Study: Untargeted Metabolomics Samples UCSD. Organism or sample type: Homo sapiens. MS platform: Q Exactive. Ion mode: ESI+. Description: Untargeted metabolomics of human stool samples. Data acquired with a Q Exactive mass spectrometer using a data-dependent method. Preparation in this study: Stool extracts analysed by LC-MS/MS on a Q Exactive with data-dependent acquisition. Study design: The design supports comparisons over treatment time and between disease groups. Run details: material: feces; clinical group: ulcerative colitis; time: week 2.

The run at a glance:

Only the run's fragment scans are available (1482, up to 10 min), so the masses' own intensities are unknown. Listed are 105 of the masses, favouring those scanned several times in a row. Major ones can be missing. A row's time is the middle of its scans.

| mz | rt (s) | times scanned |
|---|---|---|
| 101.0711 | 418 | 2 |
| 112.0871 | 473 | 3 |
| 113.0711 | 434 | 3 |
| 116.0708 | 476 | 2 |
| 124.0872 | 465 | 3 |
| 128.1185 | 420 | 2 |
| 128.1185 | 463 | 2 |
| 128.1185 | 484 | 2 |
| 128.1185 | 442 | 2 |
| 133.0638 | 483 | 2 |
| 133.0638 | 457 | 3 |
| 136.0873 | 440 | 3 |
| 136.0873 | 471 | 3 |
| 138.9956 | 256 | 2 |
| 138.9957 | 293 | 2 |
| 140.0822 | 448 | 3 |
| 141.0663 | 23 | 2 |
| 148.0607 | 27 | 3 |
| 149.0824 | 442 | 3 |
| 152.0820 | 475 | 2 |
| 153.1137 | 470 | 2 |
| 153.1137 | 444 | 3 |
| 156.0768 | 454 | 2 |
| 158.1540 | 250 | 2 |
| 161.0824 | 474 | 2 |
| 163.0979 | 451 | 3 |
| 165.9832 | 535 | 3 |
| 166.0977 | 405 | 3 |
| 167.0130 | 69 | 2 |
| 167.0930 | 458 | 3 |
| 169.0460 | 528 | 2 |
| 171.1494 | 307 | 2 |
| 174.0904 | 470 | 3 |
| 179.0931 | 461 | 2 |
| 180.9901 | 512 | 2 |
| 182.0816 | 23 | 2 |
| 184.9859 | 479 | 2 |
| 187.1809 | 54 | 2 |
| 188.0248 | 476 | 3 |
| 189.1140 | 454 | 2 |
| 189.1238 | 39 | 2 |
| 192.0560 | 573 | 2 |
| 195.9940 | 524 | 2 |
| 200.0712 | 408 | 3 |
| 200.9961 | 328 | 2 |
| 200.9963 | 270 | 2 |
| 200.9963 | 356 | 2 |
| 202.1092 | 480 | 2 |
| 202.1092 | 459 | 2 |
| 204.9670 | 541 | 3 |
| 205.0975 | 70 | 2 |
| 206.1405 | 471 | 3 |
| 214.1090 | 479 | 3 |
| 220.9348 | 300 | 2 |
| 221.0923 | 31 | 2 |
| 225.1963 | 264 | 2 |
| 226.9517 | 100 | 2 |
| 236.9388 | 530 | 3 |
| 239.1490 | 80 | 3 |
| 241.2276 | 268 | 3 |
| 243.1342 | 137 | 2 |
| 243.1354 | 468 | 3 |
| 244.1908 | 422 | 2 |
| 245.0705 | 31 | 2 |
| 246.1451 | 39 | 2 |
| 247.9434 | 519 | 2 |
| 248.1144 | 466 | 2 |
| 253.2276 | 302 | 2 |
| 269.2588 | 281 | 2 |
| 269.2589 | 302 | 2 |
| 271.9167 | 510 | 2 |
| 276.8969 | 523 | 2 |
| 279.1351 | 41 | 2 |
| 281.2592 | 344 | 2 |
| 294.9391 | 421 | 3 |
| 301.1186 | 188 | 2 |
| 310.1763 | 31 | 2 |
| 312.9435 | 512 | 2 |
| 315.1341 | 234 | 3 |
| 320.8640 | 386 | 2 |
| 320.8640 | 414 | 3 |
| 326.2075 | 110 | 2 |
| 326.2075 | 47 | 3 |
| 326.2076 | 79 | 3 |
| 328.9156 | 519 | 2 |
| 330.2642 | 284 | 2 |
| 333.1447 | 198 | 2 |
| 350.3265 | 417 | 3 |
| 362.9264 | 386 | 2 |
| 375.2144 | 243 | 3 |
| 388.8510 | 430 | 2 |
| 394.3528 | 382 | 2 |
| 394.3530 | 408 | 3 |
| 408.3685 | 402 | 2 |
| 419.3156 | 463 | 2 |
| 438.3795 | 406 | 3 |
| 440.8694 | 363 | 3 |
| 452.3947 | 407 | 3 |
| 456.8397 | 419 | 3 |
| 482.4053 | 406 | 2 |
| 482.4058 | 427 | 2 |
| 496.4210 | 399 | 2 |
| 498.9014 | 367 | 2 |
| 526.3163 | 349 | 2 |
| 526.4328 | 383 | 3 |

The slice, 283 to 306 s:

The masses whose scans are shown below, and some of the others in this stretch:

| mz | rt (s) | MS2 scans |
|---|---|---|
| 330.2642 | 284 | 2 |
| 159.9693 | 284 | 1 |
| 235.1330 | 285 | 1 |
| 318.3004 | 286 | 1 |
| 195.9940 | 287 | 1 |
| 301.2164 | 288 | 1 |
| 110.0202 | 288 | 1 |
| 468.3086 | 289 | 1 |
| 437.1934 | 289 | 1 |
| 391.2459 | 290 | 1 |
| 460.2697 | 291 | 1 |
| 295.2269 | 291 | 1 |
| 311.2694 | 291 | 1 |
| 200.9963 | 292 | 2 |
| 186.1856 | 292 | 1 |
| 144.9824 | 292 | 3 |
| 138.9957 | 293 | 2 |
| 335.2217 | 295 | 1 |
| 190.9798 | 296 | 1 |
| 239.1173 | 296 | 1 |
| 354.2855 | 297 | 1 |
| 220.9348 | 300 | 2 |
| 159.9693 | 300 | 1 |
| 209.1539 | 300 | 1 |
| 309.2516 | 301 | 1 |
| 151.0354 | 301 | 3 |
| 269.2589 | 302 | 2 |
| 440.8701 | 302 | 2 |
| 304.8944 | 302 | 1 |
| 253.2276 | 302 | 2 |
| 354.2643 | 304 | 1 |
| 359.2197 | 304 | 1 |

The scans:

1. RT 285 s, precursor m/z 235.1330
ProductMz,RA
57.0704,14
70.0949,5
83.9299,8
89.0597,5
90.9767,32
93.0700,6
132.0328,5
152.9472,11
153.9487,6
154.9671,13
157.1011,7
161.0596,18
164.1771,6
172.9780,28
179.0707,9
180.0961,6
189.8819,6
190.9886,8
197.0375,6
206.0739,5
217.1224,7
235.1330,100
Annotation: Ion C14H19O3+, likely [M+H]+ of C14H18O3; structure open.

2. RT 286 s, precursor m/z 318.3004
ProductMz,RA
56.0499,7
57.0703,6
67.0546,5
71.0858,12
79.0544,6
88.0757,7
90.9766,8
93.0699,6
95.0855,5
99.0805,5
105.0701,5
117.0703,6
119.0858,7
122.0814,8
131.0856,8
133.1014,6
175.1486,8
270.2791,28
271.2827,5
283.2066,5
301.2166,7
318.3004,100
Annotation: Ion formula probably C18H40NO3+.
Structure candidates for C18H36O3 [M+NH4]+, most likely first: 2-hydroxyoctadecanoate, CCCCCCCCCCCCCCCCC(O)C(=O)O: 11%; methyl 8-hydroxyheptadecanoate, CCCCCCCCCC(O)CCCCCCC(=O)OC: 7%; 3-hydroxyoctadecanoate, CCCCCCCCCCCCCCCC(O)CC(=O)O: 4%; other: 78%
Annotated peaks: 56.0499 C3H6N+; 57.0703 C4H9+; 67.0546 C5H7+; 71.0858 C5H11+; 79.0544 C6H7+; 88.0757 C4H10NO+; 93.0699 C7H9+; 95.0855 C7H11+; 99.0805 C6H11O+; 105.0701 C8H9+; 119.0858 C9H11+; 122.0814 C4H12NO3+; 133.1014 C10H13+; 270.2791 C17H36NO+ loss of CH4O2; 318.3004 C18H40NO3+ precursor

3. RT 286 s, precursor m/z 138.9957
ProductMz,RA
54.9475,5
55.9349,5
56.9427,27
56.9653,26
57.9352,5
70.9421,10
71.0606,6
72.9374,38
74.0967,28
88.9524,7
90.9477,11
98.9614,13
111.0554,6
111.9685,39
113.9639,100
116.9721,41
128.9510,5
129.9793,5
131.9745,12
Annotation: Reads as inorganic or metal-containing ion.

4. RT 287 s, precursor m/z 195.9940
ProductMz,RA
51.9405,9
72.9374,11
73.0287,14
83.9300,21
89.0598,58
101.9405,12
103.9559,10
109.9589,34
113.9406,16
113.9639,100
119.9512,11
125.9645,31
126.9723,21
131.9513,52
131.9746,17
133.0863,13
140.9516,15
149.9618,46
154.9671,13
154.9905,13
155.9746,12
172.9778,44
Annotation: Reads as inorganic or metal-containing ion.

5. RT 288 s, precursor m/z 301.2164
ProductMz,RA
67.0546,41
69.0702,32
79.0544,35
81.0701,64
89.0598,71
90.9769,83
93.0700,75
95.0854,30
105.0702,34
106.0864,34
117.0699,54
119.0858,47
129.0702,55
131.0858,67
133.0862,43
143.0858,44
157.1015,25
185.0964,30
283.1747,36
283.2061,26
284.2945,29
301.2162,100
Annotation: Ion formula probably C20H29O2+.
Annotated peaks: 67.0546 C5H7+; 69.0702 C5H9+; 79.0544 C6H7+; 81.0701 C6H9+; 93.0700 C7H9+; 95.0854 C7H11+; 105.0702 C8H9+; 117.0699 C9H9+; 119.0858 C9H11+; 129.0702 C10H9+; 131.0858 C10H11+; 143.0858 C11H11+; 157.1015 C12H13+; 185.0964 C13H13O+; 283.2061 C20H27O+ loss of H2O; 301.2162 C20H29O2+ precursor

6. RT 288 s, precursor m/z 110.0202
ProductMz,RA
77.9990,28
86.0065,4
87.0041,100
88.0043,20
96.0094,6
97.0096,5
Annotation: Reads as inorganic or metal-containing ion.

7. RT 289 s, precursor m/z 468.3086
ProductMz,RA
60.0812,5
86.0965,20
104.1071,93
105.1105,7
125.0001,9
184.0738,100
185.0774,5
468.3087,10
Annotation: [M+H]+ of LPC 14:0, C22H46NO7P (rule-based lipid annotation). Branching and the place of the chain on the backbone are not determined.
Annotated peaks: 60.0812 C3H10N+; 86.0965 C5H12N+; 104.1071 C5H14NO+; 125.0001 C2H6O4P+; 184.0738 C5H15NO4P+; 468.3087 C22H47NO7P+ precursor

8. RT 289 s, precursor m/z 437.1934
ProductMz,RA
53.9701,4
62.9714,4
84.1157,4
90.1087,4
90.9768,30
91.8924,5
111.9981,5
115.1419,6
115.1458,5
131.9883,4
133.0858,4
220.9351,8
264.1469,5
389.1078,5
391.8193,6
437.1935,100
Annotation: Ion formula probably C24H30NaO6+. This scan alone may not settle the call.

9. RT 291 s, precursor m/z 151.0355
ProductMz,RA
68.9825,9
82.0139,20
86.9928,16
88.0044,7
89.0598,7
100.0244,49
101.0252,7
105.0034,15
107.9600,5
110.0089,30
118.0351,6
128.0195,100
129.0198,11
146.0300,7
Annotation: Likely magnesium adduct ion: MgC5H7N2O2+.

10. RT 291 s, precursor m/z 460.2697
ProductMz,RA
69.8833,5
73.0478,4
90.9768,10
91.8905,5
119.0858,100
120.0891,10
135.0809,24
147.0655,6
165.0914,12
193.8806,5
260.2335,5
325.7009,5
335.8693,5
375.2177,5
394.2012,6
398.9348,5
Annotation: Ranked ion formulas (unconfirmed): C26H38NO6+ 0.56. If C26H38NO6+: fragments: 394.2012 C24H28NO4+, 375.2177 C22H31O5+, 165.0914 C10H13O2+, 147.0655 C6H11O4+, 135.0809 C9H11O+, 119.0858 C9H11+.

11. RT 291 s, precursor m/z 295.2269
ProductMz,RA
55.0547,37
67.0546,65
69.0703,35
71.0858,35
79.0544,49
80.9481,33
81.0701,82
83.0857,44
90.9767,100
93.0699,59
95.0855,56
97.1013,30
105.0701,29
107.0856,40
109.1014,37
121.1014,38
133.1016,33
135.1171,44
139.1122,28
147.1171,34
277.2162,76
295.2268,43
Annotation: Ion C18H31O3+, likely [M+H]+ of C18H30O3; structure open.
Annotated peaks: 55.0547 C4H7+; 67.0546 C5H7+; 69.0703 C5H9+; 71.0858 C5H11+; 79.0544 C6H7+; 81.0701 C6H9+; 83.0857 C6H11+; 93.0699 C7H9+; 95.0855 C7H11+; 97.1013 C7H13+; 105.0701 C8H9+; 107.0856 C8H11+; 109.1014 C8H13+; 121.1014 C9H13+; 133.1016 C10H13+; 135.1171 C10H15+; 139.1122 C9H15O+; 147.1171 C11H15+; 277.2162 C18H29O2+ loss of H2O; 295.2268 C18H31O3+ precursor

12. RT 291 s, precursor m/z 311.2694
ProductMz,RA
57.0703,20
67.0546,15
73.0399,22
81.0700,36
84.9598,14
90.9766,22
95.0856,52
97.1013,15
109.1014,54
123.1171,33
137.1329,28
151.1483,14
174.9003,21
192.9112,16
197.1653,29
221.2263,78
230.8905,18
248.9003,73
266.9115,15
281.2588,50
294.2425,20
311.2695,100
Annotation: The ion is C18H35N2O2+.
Annotated peaks: 57.0703 C4H9+; 67.0546 C5H7+; 73.0399 C2H5N2O+; 81.0700 C6H9+; 95.0856 C7H11+; 97.1013 C7H13+; 109.1014 C8H13+; 123.1171 C9H15+; 137.1329 C10H17+; 151.1483 C11H19+; 197.1653 C11H21N2O+; 221.2263 C16H29+ loss of C2H6N2O2; 281.2588 C17H33N2O+ loss of CH2O; 294.2425 C18H32NO2+ loss of NH3; 311.2695 C18H35N2O2+ precursor

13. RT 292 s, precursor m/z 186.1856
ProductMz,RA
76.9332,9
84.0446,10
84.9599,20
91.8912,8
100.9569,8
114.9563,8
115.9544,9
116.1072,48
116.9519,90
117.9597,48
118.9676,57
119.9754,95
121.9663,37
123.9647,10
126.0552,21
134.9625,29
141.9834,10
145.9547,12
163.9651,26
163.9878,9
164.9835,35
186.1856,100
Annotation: Ion C11H24NO+, likely [M+H]+ of C11H23NO; structure open. Some main peaks are unassigned, so the spectrum may be mixed.

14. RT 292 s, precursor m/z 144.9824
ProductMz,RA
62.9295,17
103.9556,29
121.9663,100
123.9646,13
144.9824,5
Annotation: Reads as inorganic or metal-containing ion.

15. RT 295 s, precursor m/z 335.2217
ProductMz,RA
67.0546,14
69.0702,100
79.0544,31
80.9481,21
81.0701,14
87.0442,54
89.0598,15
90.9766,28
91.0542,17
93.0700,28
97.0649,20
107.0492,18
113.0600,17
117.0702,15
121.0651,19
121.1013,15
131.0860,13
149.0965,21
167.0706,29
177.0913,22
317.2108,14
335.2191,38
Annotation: The ion is C20H31O4+.
Annotated peaks: 67.0546 C5H7+; 69.0702 C5H9+; 79.0544 C6H7+; 81.0701 C6H9+; 87.0442 C4H7O2+; 91.0542 C7H7+; 93.0700 C7H9+; 97.0649 C6H9O+; 107.0492 C7H7O+; 113.0600 C6H9O2+; 117.0702 C9H9+; 121.0651 C8H9O+; 121.1013 C9H13+; 131.0860 C10H11+; 149.0965 C10H13O+; 167.0706 C9H11O3+; 177.0913 C11H13O2+; 317.2108 C20H29O3+ loss of H2O; 335.2191 C20H31O4+ precursor

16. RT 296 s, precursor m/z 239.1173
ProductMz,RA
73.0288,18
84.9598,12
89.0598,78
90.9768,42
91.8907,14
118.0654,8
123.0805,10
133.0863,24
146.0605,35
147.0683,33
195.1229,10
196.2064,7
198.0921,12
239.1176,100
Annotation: Ion formula probably C15H15N2O+. The call may need more than this one scan. Some main peaks are unassigned, so the spectrum may be mixed.

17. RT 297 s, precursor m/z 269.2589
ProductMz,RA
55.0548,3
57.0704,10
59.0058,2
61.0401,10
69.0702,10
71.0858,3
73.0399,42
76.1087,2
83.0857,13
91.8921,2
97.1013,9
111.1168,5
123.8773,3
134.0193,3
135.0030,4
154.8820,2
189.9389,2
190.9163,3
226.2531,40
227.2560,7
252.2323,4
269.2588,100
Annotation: Ion C16H33N2O+, likely [M+H]+ of C16H32N2O; structure open.
Annotated peaks: 55.0548 C4H7+; 57.0704 C4H9+; 69.0702 C5H9+; 71.0858 C5H11+; 73.0399 C2H5N2O+; 83.0857 C6H11+; 97.1013 C7H13+; 111.1168 C8H15+; 226.2531 C15H32N+ loss of HNCO; 252.2323 C16H30NO+ loss of NH3; 269.2588 C16H33N2O+ precursor

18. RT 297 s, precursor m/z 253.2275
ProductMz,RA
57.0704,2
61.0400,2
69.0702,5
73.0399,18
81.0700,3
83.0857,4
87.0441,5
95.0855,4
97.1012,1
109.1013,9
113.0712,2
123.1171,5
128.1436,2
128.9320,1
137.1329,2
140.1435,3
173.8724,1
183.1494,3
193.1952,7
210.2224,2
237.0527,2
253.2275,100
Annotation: Ion formula probably C15H29N2O+.
Annotated peaks: 57.0704 C4H9+; 69.0702 C5H9+; 73.0399 C2H5N2O+; 81.0700 C6H9+; 83.0857 C6H11+; 95.0855 C7H11+; 97.1012 C7H13+; 109.1013 C8H13+; 113.0712 C5H9N2O+; 123.1171 C9H15+; 128.1436 C8H18N+; 137.1329 C10H17+; 140.1435 C9H18N+; 183.1494 C10H19N2O+ loss of C5H10; 193.1952 C14H25+ loss of CH4N2O; 210.2224 C14H28N+ loss of HNCO; 253.2275 C15H29N2O+ precursor

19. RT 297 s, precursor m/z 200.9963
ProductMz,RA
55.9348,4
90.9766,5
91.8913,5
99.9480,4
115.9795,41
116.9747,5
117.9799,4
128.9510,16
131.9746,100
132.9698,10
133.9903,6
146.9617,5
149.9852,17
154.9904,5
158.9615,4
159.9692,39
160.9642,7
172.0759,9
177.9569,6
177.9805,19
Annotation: Reads as inorganic or metal-containing ion.

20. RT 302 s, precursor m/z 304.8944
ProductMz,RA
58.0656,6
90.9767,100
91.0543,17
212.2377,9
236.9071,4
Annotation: Small ions: 91.0543 C7H7+, 58.0656 C3H8N+. Commonly read as 91.0543 (benzyl or tropylium), though other structures fit.

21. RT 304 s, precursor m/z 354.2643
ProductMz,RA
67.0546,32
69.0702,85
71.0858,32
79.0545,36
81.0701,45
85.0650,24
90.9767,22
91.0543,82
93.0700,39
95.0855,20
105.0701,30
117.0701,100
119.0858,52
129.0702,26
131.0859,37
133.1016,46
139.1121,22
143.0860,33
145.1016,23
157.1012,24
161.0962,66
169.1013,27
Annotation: The ion is C20H36NO4+.
Annotated peaks: 67.0546 C5H7+; 69.0702 C5H9+; 71.0858 C5H11+; 79.0545 C6H7+; 81.0701 C6H9+; 85.0650 C5H9O+; 91.0543 C7H7+; 93.0700 C7H9+; 95.0855 C7H11+; 105.0701 C8H9+; 117.0701 C9H9+; 119.0858 C9H11+; 129.0702 C10H9+; 131.0859 C10H11+; 133.1016 C10H13+; 139.1121 C9H15O+; 143.0860 C11H11+; 145.1016 C11H13+; 157.1012 C12H13+; 161.0962 C11H13O+; 169.1013 C13H13+

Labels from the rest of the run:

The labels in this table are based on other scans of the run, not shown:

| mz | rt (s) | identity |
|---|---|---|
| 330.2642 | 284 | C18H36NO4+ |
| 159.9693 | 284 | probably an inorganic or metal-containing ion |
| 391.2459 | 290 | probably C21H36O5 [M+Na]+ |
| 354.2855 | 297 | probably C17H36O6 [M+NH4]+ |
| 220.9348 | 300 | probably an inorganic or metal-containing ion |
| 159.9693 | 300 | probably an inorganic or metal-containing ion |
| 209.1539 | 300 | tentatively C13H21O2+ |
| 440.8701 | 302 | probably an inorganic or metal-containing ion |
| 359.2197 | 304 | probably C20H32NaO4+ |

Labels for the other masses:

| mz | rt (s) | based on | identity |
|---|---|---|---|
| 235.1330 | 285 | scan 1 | probably C14H18O3 [M+H]+ |
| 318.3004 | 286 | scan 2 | tentatively C18H40NO3+ |
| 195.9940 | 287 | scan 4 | probably an inorganic or metal-containing ion |
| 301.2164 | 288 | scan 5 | tentatively C20H29O2+ |
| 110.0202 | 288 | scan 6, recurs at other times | probably an inorganic or metal-containing ion (perhaps background, or a peak's tail) |
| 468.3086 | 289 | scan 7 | LPC 14:0, C22H46NO7P [M+H]+ |
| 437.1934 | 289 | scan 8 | tentatively C24H30NaO6+ |
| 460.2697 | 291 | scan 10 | unknown |
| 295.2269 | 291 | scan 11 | probably C18H30O3 [M+H]+ |
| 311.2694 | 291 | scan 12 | C18H35N2O2+ |
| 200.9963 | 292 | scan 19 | probably an inorganic or metal-containing ion |
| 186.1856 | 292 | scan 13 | probably C11H23NO [M+H]+ (the spectrum may be mixed) |
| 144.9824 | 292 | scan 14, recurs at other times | probably an inorganic or metal-containing ion (perhaps background, or a peak's tail) |
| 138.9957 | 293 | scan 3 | probably an inorganic or metal-containing ion |
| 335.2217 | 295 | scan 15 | C20H31O4+ |
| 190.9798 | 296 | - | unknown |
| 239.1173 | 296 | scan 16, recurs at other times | tentatively C15H15N2O+ (the spectrum may be mixed) (perhaps background, or a peak's tail) |
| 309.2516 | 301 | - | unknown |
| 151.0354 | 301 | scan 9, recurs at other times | probably a magnesium adduct ion (perhaps background, or a peak's tail) |
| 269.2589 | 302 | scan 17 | probably C16H32N2O [M+H]+ |
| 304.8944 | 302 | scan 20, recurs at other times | unknown (perhaps background, or a peak's tail) |
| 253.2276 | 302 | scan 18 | tentatively C15H29N2O+ |
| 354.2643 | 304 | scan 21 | C20H36NO4+ |